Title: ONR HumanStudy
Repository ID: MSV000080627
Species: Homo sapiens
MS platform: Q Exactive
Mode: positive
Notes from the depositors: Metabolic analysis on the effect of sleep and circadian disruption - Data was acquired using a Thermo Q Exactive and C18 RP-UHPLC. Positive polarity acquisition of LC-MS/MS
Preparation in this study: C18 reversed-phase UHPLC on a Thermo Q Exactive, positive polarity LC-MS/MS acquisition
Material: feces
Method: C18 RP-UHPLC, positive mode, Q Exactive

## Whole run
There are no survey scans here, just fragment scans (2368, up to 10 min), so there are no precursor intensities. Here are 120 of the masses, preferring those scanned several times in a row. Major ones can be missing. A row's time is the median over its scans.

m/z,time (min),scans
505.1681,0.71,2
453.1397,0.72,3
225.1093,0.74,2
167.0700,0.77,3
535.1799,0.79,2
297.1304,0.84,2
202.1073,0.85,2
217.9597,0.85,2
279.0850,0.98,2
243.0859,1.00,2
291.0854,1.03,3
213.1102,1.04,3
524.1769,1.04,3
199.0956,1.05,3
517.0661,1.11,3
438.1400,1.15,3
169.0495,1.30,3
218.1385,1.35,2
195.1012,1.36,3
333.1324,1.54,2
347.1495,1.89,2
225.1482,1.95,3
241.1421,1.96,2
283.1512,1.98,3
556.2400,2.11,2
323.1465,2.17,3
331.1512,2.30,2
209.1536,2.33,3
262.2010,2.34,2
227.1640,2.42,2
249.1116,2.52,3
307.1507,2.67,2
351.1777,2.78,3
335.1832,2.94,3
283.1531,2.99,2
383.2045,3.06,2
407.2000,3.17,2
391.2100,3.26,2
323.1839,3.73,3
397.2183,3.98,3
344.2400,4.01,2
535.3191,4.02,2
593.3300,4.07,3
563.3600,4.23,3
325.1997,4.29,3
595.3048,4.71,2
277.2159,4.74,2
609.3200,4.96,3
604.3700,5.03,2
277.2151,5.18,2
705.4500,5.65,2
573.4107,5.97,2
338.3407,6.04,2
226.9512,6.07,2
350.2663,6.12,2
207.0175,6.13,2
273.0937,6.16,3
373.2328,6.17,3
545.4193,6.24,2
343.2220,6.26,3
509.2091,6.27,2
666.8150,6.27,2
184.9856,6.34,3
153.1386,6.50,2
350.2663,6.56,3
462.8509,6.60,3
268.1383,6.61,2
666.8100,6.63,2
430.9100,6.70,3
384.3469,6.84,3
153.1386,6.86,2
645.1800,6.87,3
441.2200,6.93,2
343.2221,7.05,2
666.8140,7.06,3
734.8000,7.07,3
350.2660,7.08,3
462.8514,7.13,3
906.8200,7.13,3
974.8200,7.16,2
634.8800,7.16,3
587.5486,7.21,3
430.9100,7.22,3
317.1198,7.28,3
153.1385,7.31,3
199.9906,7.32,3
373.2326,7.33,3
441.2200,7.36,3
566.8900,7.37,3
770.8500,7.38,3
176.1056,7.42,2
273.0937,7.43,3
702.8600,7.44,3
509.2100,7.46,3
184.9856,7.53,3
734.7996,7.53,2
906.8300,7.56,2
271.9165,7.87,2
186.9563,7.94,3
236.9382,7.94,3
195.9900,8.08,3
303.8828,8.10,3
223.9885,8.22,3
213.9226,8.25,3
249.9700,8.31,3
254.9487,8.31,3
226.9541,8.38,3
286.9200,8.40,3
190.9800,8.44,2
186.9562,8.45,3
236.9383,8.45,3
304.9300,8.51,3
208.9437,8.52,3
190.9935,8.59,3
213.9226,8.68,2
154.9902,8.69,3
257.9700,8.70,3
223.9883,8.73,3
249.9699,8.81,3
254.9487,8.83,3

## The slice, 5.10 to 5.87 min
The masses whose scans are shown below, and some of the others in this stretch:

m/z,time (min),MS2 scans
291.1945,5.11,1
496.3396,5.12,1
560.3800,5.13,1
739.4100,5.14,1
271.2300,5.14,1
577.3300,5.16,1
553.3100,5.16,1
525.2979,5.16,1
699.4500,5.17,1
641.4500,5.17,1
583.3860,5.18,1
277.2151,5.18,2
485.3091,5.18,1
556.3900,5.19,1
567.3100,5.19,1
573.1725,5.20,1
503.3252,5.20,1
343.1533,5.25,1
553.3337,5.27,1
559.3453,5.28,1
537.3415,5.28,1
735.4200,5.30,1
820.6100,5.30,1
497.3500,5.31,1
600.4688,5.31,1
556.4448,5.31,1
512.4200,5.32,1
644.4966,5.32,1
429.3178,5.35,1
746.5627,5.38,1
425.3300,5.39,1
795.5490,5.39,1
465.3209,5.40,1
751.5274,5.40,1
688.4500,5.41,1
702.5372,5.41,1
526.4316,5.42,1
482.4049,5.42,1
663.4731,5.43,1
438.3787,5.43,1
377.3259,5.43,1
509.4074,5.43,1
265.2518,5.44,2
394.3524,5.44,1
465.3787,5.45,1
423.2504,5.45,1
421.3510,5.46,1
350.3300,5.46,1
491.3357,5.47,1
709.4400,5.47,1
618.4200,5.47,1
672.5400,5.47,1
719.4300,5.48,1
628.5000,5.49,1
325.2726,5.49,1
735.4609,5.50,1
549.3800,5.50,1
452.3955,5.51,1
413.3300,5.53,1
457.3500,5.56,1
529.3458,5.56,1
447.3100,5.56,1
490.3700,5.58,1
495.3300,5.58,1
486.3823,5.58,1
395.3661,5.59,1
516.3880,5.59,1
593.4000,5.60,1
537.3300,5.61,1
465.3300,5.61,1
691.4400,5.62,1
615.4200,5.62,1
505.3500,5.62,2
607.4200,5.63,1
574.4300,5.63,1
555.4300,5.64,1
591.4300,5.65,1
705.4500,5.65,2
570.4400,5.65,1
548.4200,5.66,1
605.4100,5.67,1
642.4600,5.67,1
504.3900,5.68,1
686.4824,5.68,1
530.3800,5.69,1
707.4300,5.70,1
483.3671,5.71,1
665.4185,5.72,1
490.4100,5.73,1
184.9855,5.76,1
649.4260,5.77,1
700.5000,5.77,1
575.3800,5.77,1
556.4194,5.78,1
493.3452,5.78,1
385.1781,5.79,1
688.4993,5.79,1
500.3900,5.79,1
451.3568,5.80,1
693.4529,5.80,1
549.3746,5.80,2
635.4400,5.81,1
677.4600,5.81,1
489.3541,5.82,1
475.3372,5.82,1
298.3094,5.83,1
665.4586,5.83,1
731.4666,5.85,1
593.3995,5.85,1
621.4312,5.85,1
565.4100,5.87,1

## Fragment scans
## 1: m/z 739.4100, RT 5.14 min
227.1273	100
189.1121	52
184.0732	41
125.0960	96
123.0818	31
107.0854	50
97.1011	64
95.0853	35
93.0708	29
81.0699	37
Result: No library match. Formula: undetermined. Small ions: 107.0854 C8H11+, 97.1011 C7H13+, 95.0853 C7H11+, 93.0708 C7H9+, 81.0699 C6H9+.

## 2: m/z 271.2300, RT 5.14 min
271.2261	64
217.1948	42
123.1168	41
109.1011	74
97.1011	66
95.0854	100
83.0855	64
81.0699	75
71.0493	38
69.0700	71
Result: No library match. Formula: undetermined. Small ions: 69.0700 C5H9+.

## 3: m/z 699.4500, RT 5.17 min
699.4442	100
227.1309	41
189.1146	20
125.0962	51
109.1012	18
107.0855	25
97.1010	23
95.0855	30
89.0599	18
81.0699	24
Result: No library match. Formula: undetermined. Small ions: 109.1012 C8H13+, 107.0855 C8H11+, 97.1010 C7H13+, 95.0855 C7H11+, 89.0599 C4H9O2+, 81.0699 C6H9+.

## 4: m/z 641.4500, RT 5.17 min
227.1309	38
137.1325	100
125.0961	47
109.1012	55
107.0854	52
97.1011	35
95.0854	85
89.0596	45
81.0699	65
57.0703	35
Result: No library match. Formula: undetermined. Small ions: 137.1325 C10H17+, 109.1012 C8H13+, 107.0854 C8H11+, 97.1011 C7H13+, 95.0854 C7H11+, 89.0596 C4H9O2+, 81.0699 C6H9+, 57.0703 C4H9+.

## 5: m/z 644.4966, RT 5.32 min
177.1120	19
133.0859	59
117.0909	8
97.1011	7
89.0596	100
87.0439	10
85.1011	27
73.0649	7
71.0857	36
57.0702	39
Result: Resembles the [M+NH4]+ spectrum of Polidocanol (CCCCCCCCCCCCOCCOCCOCCOCCOCCOCCOCCOCCOCCO, m/z 600.4681); the precursor differs by +C2H4O. 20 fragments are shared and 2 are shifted. Likely C32H66O11, observed as [M+NH4]+. The link is tentative.
Assigned peaks:
- m/z 57.0702 C4H9+
- m/z 71.0857 C5H11+
- m/z 73.0649 C4H9O+
- m/z 85.1011 C6H13+
- m/z 87.0439 C4H7O2+
- m/z 89.0596 C4H9O2+
- m/z 97.1011 C7H13+
- m/z 117.0909 C6H13O2+
- m/z 133.0859 C6H13O3+
- m/z 177.1120 C8H17O4+

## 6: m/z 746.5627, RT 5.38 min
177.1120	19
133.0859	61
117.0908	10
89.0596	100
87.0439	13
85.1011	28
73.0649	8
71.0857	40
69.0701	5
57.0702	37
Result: Ion C37H80NO13+, likely [M+NH4]+ of C37H76O13; structure open. Estimated probability 0.98. Likely class: Organooxygen compounds.
Assigned peaks:
- m/z 57.0702 C4H9+
- m/z 69.0701 C5H9+
- m/z 71.0857 C5H11+
- m/z 73.0649 C4H9O+
- m/z 85.1011 C6H13+
- m/z 87.0439 C4H7O2+
- m/z 89.0596 C4H9O2+
- m/z 117.0908 C6H13O2+
- m/z 133.0859 C6H13O3+
- m/z 177.1120 C8H17O4+

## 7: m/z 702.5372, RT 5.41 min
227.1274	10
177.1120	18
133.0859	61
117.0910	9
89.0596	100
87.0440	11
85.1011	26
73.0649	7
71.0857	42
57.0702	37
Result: Ion C35H76NO12+, likely [M+NH4]+ of C35H72O12; structure open. Estimated probability 0.95. Likely class: Organooxygen compounds.
Assigned peaks:
- m/z 57.0702 C4H9+
- m/z 71.0857 C5H11+
- m/z 73.0649 C4H9O+
- m/z 85.1011 C6H13+
- m/z 87.0440 C4H7O2+
- m/z 89.0596 C4H9O2+
- m/z 117.0910 C6H13O2+
- m/z 133.0859 C6H13O3+
- m/z 177.1120 C8H17O4+
- m/z 227.1274 C12H19O4+

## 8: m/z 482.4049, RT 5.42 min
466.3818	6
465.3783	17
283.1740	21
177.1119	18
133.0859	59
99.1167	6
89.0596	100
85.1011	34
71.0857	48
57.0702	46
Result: Ion C25H56NO7+, likely [M+NH4]+ of C25H52O7; structure open. Estimated probability 1.00.
Assigned peaks:
- m/z 57.0702 C4H9+
- m/z 71.0857 C5H11+
- m/z 85.1011 C6H13+
- m/z 99.1167 C7H15+
- m/z 283.1740 C12H27O7+
- m/z 465.3783 C25H53O7+

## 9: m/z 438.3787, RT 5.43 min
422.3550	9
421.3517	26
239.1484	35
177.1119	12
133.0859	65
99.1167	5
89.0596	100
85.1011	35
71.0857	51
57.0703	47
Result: Ion C23H52NO6+, likely [M+NH4]+ of C23H48O6; structure open. Estimated probability 0.99. Likely class: Organooxygen compounds.
Assigned peaks:
- m/z 57.0703 C4H9+
- m/z 71.0857 C5H11+
- m/z 85.1011 C6H13+
- m/z 99.1167 C7H15+
- m/z 239.1484 C10H23O6+
- m/z 421.3517 C23H49O6+

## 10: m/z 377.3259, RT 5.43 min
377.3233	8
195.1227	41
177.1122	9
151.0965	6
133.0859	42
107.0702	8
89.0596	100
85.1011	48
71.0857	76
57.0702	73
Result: Tentatively 2-[2-[2-(2-tridecoxyethoxy)ethoxy]ethoxy]ethanol, CCCCCCCCCCCCCOCCOCCOCCOCCO or a related isomer (C21H44O5, [M+H]+). Estimated probability 0.58. Likely class: Organooxygen compounds.
Assigned peaks:
- m/z 57.0702 C4H9+
- m/z 71.0857 C5H11+
- m/z 85.1011 C6H13+
- m/z 107.0702 C4H11O3+
- m/z 151.0965 C6H15O4+
- m/z 195.1227 C8H19O5+
- m/z 377.3233 C21H45O5+ (precursor)

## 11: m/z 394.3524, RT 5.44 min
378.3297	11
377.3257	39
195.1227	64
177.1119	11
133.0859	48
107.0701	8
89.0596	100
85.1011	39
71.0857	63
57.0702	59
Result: Comes out with scan 10, and together they fit one molecule, C21H44O5, as [M+H]+ there and [M+NH4]+ here. The ion is then C21H48NO5+.
Assigned peaks:
- m/z 57.0702 C4H9+
- m/z 71.0857 C5H11+
- m/z 85.1011 C6H13+
- m/z 107.0701 C4H11O3+
- m/z 195.1227 C8H19O5+
- m/z 377.3257 C21H45O5+

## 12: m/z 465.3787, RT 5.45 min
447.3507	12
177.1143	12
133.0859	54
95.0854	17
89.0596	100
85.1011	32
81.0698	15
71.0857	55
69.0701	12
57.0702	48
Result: Comes out with scan 8, and the two masses fit one molecule, C25H52O7, as [M+NH4]+ there and [M+H]+ here. So this ion is probably C25H53O7+.
Assigned peaks:
- m/z 57.0702 C4H9+
- m/z 69.0701 C5H9+
- m/z 71.0857 C5H11+
- m/z 81.0698 C6H9+
- m/z 85.1011 C6H13+
- m/z 95.0854 C7H11+

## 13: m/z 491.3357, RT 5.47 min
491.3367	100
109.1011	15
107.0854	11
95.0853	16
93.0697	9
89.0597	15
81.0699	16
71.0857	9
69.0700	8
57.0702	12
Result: Formula only (level 4): ion C29H47O6+; adduct uncertain.
Assigned peaks:
- m/z 57.0702 C4H9+
- m/z 69.0700 C5H9+
- m/z 71.0857 C5H11+
- m/z 81.0699 C6H9+
- m/z 93.0697 C7H9+
- m/z 95.0853 C7H11+
- m/z 107.0854 C8H11+
- m/z 109.1011 C8H13+
- m/z 491.3367 C29H47O6+ (precursor)

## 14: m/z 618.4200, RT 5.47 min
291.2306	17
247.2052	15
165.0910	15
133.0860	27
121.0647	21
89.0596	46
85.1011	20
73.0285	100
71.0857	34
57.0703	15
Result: Ion formula probably C32H60NO10+. Estimated probability 0.63.
Ranked candidates for C32H56O10 [M+NH4]+:
- CCCCCCCCCc1ccc(OCCOCCOCCOCCOCCOCCOCCOCCOC=O)cc1 (in silico), p=10%
- CCCCCCCCCc1ccc(OCCOCCOCCOCCOCCOCCOCCOCCC(=O)O)cc1, p=4%
- not listed, p=86%
Assigned peaks:
- m/z 57.0703 C4H9+
- m/z 71.0857 C5H11+
- m/z 73.0285 C3H5O2+
- m/z 85.1011 C6H13+
- m/z 89.0596 C4H9O2+
- m/z 121.0647 C8H9O+
- m/z 133.0860 C6H13O3+
- m/z 165.0910 C10H13O2+
- m/z 247.2052 C17H27O+
- m/z 291.2306 C19H31O2+

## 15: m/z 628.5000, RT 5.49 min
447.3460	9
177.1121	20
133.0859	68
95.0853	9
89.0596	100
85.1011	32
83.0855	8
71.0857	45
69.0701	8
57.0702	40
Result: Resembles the [M+NH4]+ spectrum of Polidocanol (CCCCCCCCCCCCOCCOCCOCCOCCOCCOCCOCCOCCOCCO, m/z 600.4681); the precursor differs by +C2H4. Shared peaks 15, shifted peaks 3. Ion C32H70NO10+, neutral C32H66O10. The formula is firmer than the structure.
Assigned peaks:
- m/z 57.0702 C4H9+
- m/z 69.0701 C5H9+
- m/z 71.0857 C5H11+
- m/z 83.0855 C6H11+
- m/z 85.1011 C6H13+
- m/z 89.0596 C4H9O2+
- m/z 133.0859 C6H13O3+
- m/z 177.1121 C8H17O4+

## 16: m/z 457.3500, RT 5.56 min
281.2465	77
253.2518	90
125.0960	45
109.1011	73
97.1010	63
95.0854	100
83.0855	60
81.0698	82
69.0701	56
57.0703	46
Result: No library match. Formula candidates: C26H49O6+, score 0.30. Small ions: 109.1011 C8H13+, 97.1010 C7H13+, 95.0854 C7H11+, 83.0855 C6H11+, 81.0698 C6H9+, 69.0701 C5H9+, 57.0703 C4H9+.

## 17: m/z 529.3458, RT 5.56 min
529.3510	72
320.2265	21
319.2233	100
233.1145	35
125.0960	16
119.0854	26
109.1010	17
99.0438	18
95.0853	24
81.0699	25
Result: Ion C30H50NaO6+, likely [M+Na]+ of C30H50O6; structure open. Estimated probability 0.77.
Assigned peaks:
- m/z 81.0699 C6H9+
- m/z 95.0853 C7H11+
- m/z 99.0438 C5H7O2+
- m/z 109.1010 C8H13+
- m/z 119.0854 C9H11+
- m/z 233.1145 C12H18NaO3+
- m/z 319.2233 C18H32NaO3+
- m/z 529.3510 C30H50NaO6+ (precursor)

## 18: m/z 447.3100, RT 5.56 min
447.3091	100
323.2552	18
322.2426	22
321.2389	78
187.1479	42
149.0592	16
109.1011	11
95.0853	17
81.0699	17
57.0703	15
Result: Ion C25H44NaO5+, likely [M+Na]+ of C25H44O5; structure open. Estimated probability 0.73.
Assigned peaks:
- m/z 57.0703 C4H9+
- m/z 81.0699 C6H9+
- m/z 95.0853 C7H11+
- m/z 109.1011 C8H13+
- m/z 149.0592 C9H9O2+
- m/z 187.1479 C14H19+
- m/z 321.2389 C18H34NaO3+
- m/z 323.2552 C18H36NaO3+
- m/z 447.3091 C25H44NaO5+ (precursor)

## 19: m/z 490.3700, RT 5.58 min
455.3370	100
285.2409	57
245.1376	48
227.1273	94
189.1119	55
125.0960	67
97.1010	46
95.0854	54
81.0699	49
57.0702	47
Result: Ion formula probably C26H52NO7+.
Assigned peaks:
- m/z 57.0702 C4H9+
- m/z 81.0699 C6H9+
- m/z 95.0854 C7H11+
- m/z 97.1010 C7H13+
- m/z 189.1119 C9H17O4+
- m/z 227.1273 C12H19O4+
- m/z 245.1376 C12H21O5+
- m/z 285.2409 C17H33O3+
- m/z 455.3370 C26H47O6+

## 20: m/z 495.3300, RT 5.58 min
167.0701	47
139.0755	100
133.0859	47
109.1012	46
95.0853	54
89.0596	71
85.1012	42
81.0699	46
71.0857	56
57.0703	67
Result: Ion formula probably C26H48NaO7+.
Assigned peaks:
- m/z 57.0703 C4H9+
- m/z 71.0857 C5H11+
- m/z 81.0699 C6H9+
- m/z 85.1012 C6H13+
- m/z 95.0853 C7H11+
- m/z 109.1012 C8H13+
- m/z 139.0755 C8H11O2+
- m/z 167.0701 C9H11O3+

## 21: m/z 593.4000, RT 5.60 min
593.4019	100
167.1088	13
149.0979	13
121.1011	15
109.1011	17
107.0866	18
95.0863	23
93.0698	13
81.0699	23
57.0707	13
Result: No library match. Formula: undetermined. Small ions: 109.1011 C8H13+, 107.0866 C8H11+, 95.0863 C7H11+, 93.0698 C7H9+, 81.0699 C6H9+, 57.0707 C4H9+.

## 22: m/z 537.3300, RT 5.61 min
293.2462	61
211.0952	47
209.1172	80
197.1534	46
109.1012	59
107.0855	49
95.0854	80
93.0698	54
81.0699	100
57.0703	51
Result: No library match. Formula: undetermined. Small ions: 109.1012 C8H13+, 107.0855 C8H11+, 95.0854 C7H11+, 93.0698 C7H9+, 81.0699 C6H9+, 57.0703 C4H9+.

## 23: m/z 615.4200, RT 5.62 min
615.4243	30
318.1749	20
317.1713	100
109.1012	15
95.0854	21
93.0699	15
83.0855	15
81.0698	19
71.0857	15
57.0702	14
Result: Ion C35H60NaO7+, likely [M+Na]+ of C35H60O7; structure open. This scan alone may not settle the call. Estimated probability 0.72.
Assigned peaks:
- m/z 57.0702 C4H9+
- m/z 71.0857 C5H11+
- m/z 81.0698 C6H9+
- m/z 83.0855 C6H11+
- m/z 93.0699 C7H9+
- m/z 95.0854 C7H11+
- m/z 109.1012 C8H13+
- m/z 317.1713 C17H26NaO4+
- m/z 615.4243 C35H60NaO7+ (precursor)

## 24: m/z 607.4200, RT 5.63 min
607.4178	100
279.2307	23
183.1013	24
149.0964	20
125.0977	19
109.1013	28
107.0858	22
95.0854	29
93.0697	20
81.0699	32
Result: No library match. Formula: undetermined. Small ions: 109.1013 C8H13+, 107.0858 C8H11+, 95.0854 C7H11+, 93.0697 C7H9+, 81.0699 C6H9+.

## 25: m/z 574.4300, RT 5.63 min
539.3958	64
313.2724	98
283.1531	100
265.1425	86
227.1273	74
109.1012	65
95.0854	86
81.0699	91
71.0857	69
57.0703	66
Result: Ion formula probably C31H60NO8+. This scan alone may not settle the call. Estimated probability 0.84.
Assigned peaks:
- m/z 57.0703 C4H9+
- m/z 71.0857 C5H11+
- m/z 81.0699 C6H9+
- m/z 95.0854 C7H11+
- m/z 109.1012 C8H13+
- m/z 227.1273 C12H19O4+
- m/z 265.1425 C15H21O4+
- m/z 283.1531 C15H23O5+
- m/z 313.2724 C19H37O3+
- m/z 539.3958 C31H55O7+

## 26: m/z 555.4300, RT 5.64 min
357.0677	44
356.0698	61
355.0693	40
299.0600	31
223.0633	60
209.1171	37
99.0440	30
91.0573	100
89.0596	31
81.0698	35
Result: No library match. Formula: undetermined. Small ions: 89.0596 C4H9O2+, 81.0698 C6H9+.

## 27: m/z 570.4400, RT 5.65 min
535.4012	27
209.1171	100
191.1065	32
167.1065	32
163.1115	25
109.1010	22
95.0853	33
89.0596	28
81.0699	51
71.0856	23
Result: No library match. Formula candidates: C32H60NO7+, score 0.15. Precursor loses H2O + NH3 to 535.4012. Small ions: 109.1010 C8H13+, 95.0853 C7H11+, 89.0596 C4H9O2+, 81.0699 C6H9+, 71.0856 C5H11+.

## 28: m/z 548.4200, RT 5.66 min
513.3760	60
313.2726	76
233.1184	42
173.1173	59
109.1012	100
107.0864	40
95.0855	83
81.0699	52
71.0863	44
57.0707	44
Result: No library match. Formula: undetermined. Small ions: 109.1012 C8H13+, 107.0864 C8H11+, 95.0855 C7H11+, 81.0699 C6H9+, 71.0863 C5H11+, 57.0707 C4H9+.

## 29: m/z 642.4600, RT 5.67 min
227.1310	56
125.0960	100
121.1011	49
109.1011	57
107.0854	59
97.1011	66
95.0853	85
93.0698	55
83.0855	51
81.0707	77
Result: Ion formula probably C35H64NO9+. This ion alone may not settle the call. Estimated probability 0.55.
Assigned peaks:
- m/z 81.0707 C6H9+
- m/z 83.0855 C6H11+
- m/z 93.0698 C7H9+
- m/z 95.0853 C7H11+
- m/z 97.1011 C7H13+
- m/z 107.0854 C8H11+
- m/z 109.1011 C8H13+

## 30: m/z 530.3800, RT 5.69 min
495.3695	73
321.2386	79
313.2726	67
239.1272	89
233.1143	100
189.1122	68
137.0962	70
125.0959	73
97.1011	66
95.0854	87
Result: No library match. Formula candidates: C27H52N3O7+, score 0.09. Small ions: 97.1011 C7H13+, 95.0854 C7H11+.

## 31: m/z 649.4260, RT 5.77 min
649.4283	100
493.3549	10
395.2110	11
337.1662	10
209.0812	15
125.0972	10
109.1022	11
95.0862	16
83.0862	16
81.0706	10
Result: Ion formula probably C32H66KO10+. This ion alone may not settle the call. Estimated probability 0.62.
Assigned peaks:
- m/z 81.0706 C6H9+
- m/z 83.0862 C6H11+
- m/z 95.0862 C7H11+
- m/z 109.1022 C8H13+
- m/z 209.0812 C11H13O4+
- m/z 649.4283 C32H66KO10+ (precursor)

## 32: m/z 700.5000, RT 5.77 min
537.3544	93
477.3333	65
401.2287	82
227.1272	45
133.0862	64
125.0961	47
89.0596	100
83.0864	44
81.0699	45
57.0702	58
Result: Ion formula probably C38H70NO10+. This scan alone may not settle the call. Estimated probability 0.80.
Assigned peaks:
- m/z 57.0702 C4H9+
- m/z 81.0699 C6H9+
- m/z 83.0864 C6H11+
- m/z 227.1272 C12H19O4+

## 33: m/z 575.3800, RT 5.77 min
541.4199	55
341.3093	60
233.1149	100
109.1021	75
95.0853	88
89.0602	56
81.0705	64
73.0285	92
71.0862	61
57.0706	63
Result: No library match. Formula: undetermined. Small ions: 109.1021 C8H13+, 95.0853 C7H11+, 89.0602 C4H9O2+, 81.0705 C6H9+, 73.0285 C3H5O2+, 71.0862 C5H11+, 57.0706 C4H9+.

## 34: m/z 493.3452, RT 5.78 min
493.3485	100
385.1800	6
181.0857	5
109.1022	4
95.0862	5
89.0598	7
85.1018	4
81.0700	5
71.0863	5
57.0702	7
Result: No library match. Formula: undetermined. Small ions: 109.1022 C8H13+, 95.0862 C7H11+, 89.0598 C4H9O2+, 85.1018 C6H13+, 81.0700 C6H9+, 71.0863 C5H11+, 57.0702 C4H9+.

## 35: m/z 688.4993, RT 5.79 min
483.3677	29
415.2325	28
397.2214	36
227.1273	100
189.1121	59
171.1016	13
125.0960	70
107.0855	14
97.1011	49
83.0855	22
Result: Ion formula probably C37H70NO10+.
Assigned peaks:
- m/z 83.0855 C6H11+
- m/z 97.1011 C7H13+
- m/z 107.0855 C8H11+
- m/z 171.1016 C9H15O3+
- m/z 189.1121 C9H17O4+
- m/z 227.1273 C12H19O4+
- m/z 415.2325 C21H35O8+
- m/z 483.3677 C28H51O6+

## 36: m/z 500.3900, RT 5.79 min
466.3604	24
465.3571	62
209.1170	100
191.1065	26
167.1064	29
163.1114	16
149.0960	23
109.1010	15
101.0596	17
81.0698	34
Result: Ion C28H54NO6+, likely [M+NH4]+ of C28H50O6; structure open. This scan alone may not settle the call. Estimated probability 0.80.
Assigned peaks:
- m/z 81.0698 C6H9+
- m/z 101.0596 C5H9O2+
- m/z 109.1010 C8H13+
- m/z 149.0960 C10H13O+
- m/z 163.1114 C11H15O+
- m/z 167.1064 C10H15O2+
- m/z 191.1065 C12H15O2+
- m/z 209.1170 C12H17O3+
- m/z 465.3571 C28H49O5+

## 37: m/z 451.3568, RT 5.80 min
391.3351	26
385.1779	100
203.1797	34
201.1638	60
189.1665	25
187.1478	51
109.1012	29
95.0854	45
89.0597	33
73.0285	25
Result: Likely methyl betulonate, C=C(C)C1CCC2(C(=O)OC)CCC3(C)C(CCC4C5(C)CCC(=O)C(C)(C)C5CCC43C)C12 (C31H48O3, [M+H-H2O]+). Estimated probability 0.76. Likely class: Prenol lipids.
Ranked candidates for C31H48O3 [M+H-H2O]+:
- methyl betulonate, C=C(C)C1CCC2(C(=O)OC)CCC3(C)C(CCC4C5(C)CCC(=O)C(C)(C)C5CCC43C)C12, p=76%
- Methyl oleanonate, COC(=O)C12CCC(C)(C)CC1C1=CCC3C4(C)CCC(=O)C(C)(C)C4CCC3(C)C1(C)CC2, p=9%
- not listed, p=15%
Assigned peaks:
- m/z 73.0285 C3H5O2+
- m/z 95.0854 C7H11+
- m/z 109.1012 C8H13+
- m/z 187.1478 C14H19+
- m/z 201.1638 C15H21+
- m/z 203.1797 C15H23+
- m/z 391.3351 C29H43+

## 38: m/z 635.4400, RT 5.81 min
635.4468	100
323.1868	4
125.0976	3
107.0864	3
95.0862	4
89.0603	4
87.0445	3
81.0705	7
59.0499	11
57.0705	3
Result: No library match. Formula: undetermined. Small ions: 107.0864 C8H11+, 95.0862 C7H11+, 89.0603 C4H9O2+, 87.0445 C4H7O2+, 81.0705 C6H9+, 59.0499 C3H7O+, 57.0705 C4H9+.

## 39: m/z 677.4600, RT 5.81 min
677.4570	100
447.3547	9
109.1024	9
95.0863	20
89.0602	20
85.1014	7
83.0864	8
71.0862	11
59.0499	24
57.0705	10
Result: Ion formula probably C34H70KO10+. This ion alone may not settle the call. Estimated probability 0.65.
Assigned peaks:
- m/z 57.0705 C4H9+
- m/z 59.0499 C3H7O+
- m/z 71.0862 C5H11+
- m/z 83.0864 C6H11+
- m/z 85.1014 C6H13+
- m/z 95.0863 C7H11+
- m/z 109.1024 C8H13+
- m/z 677.4570 C34H70KO10+ (precursor)

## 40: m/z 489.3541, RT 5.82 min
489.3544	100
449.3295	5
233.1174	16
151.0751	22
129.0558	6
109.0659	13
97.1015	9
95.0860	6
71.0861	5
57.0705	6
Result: Ion C28H50NaO5+, likely [M+Na]+ of C28H50O5; structure open. This scan alone may not settle the call. Estimated probability 0.80.
Assigned peaks:
- m/z 57.0705 C4H9+
- m/z 71.0861 C5H11+
- m/z 95.0860 C7H11+
- m/z 97.1015 C7H13+
- m/z 109.0659 C7H9O+
- m/z 129.0558 C6H9O3+
- m/z 151.0751 C9H11O2+
- m/z 233.1174 C14H17O3+
- m/z 489.3544 C28H50NaO5+ (precursor)

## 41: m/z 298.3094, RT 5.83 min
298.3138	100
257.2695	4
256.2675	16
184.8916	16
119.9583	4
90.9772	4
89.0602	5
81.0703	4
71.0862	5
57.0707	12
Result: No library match. Formula: undetermined. Small ions: 89.0602 C4H9O2+, 81.0703 C6H9+, 71.0862 C5H11+, 57.0707 C4H9+.

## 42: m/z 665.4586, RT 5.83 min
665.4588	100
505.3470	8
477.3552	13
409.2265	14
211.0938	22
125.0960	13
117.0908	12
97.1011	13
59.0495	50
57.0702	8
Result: Ion formula probably C36H66NaO9+.
Assigned peaks:
- m/z 57.0702 C4H9+
- m/z 59.0495 C3H7O+
- m/z 97.1011 C7H13+
- m/z 117.0908 C6H13O2+
- m/z 211.0938 C9H16NaO4+
- m/z 505.3470 C28H50NaO6+
- m/z 665.4588 C36H66NaO9+ (precursor)

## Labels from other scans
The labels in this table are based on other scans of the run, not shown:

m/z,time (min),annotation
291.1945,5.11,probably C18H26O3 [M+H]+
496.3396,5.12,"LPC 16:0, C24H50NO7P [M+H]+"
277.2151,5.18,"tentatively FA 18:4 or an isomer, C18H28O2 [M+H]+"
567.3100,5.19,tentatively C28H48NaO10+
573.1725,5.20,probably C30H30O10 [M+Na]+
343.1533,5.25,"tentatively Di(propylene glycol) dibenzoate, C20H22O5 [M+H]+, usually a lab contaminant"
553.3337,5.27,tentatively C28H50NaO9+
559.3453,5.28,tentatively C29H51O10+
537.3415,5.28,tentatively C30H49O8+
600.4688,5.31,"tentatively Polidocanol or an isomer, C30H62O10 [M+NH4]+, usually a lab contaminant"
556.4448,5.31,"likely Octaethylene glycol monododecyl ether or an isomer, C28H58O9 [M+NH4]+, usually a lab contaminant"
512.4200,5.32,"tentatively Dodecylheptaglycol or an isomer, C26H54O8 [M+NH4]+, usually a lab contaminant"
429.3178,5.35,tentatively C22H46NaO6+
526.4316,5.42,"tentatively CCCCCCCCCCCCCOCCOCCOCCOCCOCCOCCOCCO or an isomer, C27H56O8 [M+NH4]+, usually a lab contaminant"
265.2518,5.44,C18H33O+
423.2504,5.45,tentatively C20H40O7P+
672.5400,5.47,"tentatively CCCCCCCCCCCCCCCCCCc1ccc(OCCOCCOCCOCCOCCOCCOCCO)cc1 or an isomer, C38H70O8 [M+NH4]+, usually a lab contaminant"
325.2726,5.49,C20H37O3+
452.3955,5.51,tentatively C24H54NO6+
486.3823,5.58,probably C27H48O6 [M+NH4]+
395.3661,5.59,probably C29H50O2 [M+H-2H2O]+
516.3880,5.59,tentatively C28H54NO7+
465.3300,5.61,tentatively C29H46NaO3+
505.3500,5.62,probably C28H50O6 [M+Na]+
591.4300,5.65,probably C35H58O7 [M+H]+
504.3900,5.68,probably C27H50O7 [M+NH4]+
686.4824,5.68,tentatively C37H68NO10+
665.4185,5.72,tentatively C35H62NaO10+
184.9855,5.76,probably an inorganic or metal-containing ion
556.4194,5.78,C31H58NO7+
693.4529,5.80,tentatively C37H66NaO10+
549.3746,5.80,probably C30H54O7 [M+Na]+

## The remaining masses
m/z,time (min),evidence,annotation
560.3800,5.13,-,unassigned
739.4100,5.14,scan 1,unassigned
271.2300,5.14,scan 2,unassigned
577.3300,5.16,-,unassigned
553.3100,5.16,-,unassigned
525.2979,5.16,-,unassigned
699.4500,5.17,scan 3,unassigned
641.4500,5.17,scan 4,unassigned
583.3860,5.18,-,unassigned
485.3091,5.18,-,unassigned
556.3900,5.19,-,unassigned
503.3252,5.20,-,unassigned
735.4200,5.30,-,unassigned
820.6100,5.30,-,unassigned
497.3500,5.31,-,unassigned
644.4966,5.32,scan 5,probably C32H66O11 [M+NH4]+
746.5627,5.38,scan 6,probably C37H76O13 [M+NH4]+
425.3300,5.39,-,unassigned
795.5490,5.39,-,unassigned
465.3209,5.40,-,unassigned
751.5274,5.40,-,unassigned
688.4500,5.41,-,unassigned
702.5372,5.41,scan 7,probably C35H72O12 [M+NH4]+
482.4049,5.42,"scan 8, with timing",probably [M+NH4]+ of the molecule that gives 465.3787 (C25H52O7)
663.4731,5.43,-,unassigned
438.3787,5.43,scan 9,probably C23H48O6 [M+NH4]+
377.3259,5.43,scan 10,"tentatively 2-[2-[2-(2-tridecoxyethoxy)ethoxy]ethoxy]ethanol or an isomer, C21H44O5 [M+H]+, usually a lab contaminant"
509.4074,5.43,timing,"probably [M+H]+ of the molecule that gives 526.4316 (tentatively CCCCCCCCCCCCCOCCOCCOCCOCCOCCOCCOCCO or an isomer), usually a lab contaminant"
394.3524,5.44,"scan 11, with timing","probably [M+NH4]+ of the molecule that gives 377.3259 (C21H44O5), usually a lab contaminant"
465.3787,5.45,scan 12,probably C25H52O7 [M+H]+
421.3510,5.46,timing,probably [M+H]+ of the molecule that gives 438.3787 (C23H48O6)
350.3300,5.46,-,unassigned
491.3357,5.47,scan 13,C29H47O6+
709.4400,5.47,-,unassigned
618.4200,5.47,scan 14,tentatively C32H60NO10+
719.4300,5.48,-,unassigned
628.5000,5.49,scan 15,probably C32H66O10 [M+NH4]+
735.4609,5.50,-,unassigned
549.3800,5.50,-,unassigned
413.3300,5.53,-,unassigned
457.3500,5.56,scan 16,unassigned
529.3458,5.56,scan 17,probably C30H50O6 [M+Na]+
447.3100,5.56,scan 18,probably C25H44O5 [M+Na]+
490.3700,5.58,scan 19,tentatively C26H52NO7+
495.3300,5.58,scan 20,tentatively C26H48NaO7+
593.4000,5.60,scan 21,unassigned
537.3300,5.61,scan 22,unassigned
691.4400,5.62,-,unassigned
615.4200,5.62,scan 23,probably C35H60O7 [M+Na]+
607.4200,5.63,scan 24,unassigned
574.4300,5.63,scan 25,tentatively C31H60NO8+
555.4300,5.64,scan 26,unassigned
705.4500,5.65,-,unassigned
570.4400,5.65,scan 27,unassigned
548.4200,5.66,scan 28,unassigned
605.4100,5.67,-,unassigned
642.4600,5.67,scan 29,tentatively C35H64NO9+
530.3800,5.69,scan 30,unassigned
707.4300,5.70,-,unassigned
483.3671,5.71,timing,probably [M+H]+ of the molecule that gives 505.3500 (C28H50O6)
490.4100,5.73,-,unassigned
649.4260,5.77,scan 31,tentatively C32H66KO10+
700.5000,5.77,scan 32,tentatively C38H70NO10+
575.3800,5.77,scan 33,unassigned
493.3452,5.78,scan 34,unassigned
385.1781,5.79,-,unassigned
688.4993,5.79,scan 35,tentatively C37H70NO10+
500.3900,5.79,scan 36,probably C28H50O6 [M+NH4]+
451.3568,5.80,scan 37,"likely methyl betulonate, C31H48O3 [M+H-H2O]+"
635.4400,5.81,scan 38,unassigned
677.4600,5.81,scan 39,tentatively C34H70KO10+
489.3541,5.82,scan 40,"probably C28H50O5 [M+Na]+, in a PEG-type series, so probably a contaminant"
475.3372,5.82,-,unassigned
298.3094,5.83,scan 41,unassigned
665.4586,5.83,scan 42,"tentatively C36H66NaO9+, in a PEG-type series, so probably a contaminant"
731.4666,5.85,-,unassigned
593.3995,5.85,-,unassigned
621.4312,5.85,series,"probably an ethoxylated polymer, one of a series 44.026 Da apart in neutral mass"
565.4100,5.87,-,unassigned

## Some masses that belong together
- At 5.42 min, 2 masses probably come from one molecule, tentatively CCCCCCCCCCCCCOCCOCCOCCOCCOCCOCCOCCO or an isomer (C27H56O8), usually a lab contaminant: 526.4316 [M+NH4]+ and 509.4074 [M+H]+.
- At 5.43 min, 2 masses probably come from one molecule, C23H48O6: 438.3787 [M+NH4]+ and 421.3510 [M+H]+.
- At 5.43 min, 2 masses probably come from one molecule, tentatively 2-[2-[2-(2-tridecoxyethoxy)ethoxy]ethoxy]ethanol or an isomer (C21H44O5), usually a lab contaminant: 377.3259 [M+H]+ and 394.3524 [M+NH4]+.
- At 5.45 min, 2 masses probably come from one molecule, C25H52O7: 465.3787 [M+H]+ and 482.4049 [M+NH4]+.
- At 5.62 min, 2 masses probably come from one molecule, C28H50O6: 505.3500 [M+Na]+ and 483.3671 [M+H]+.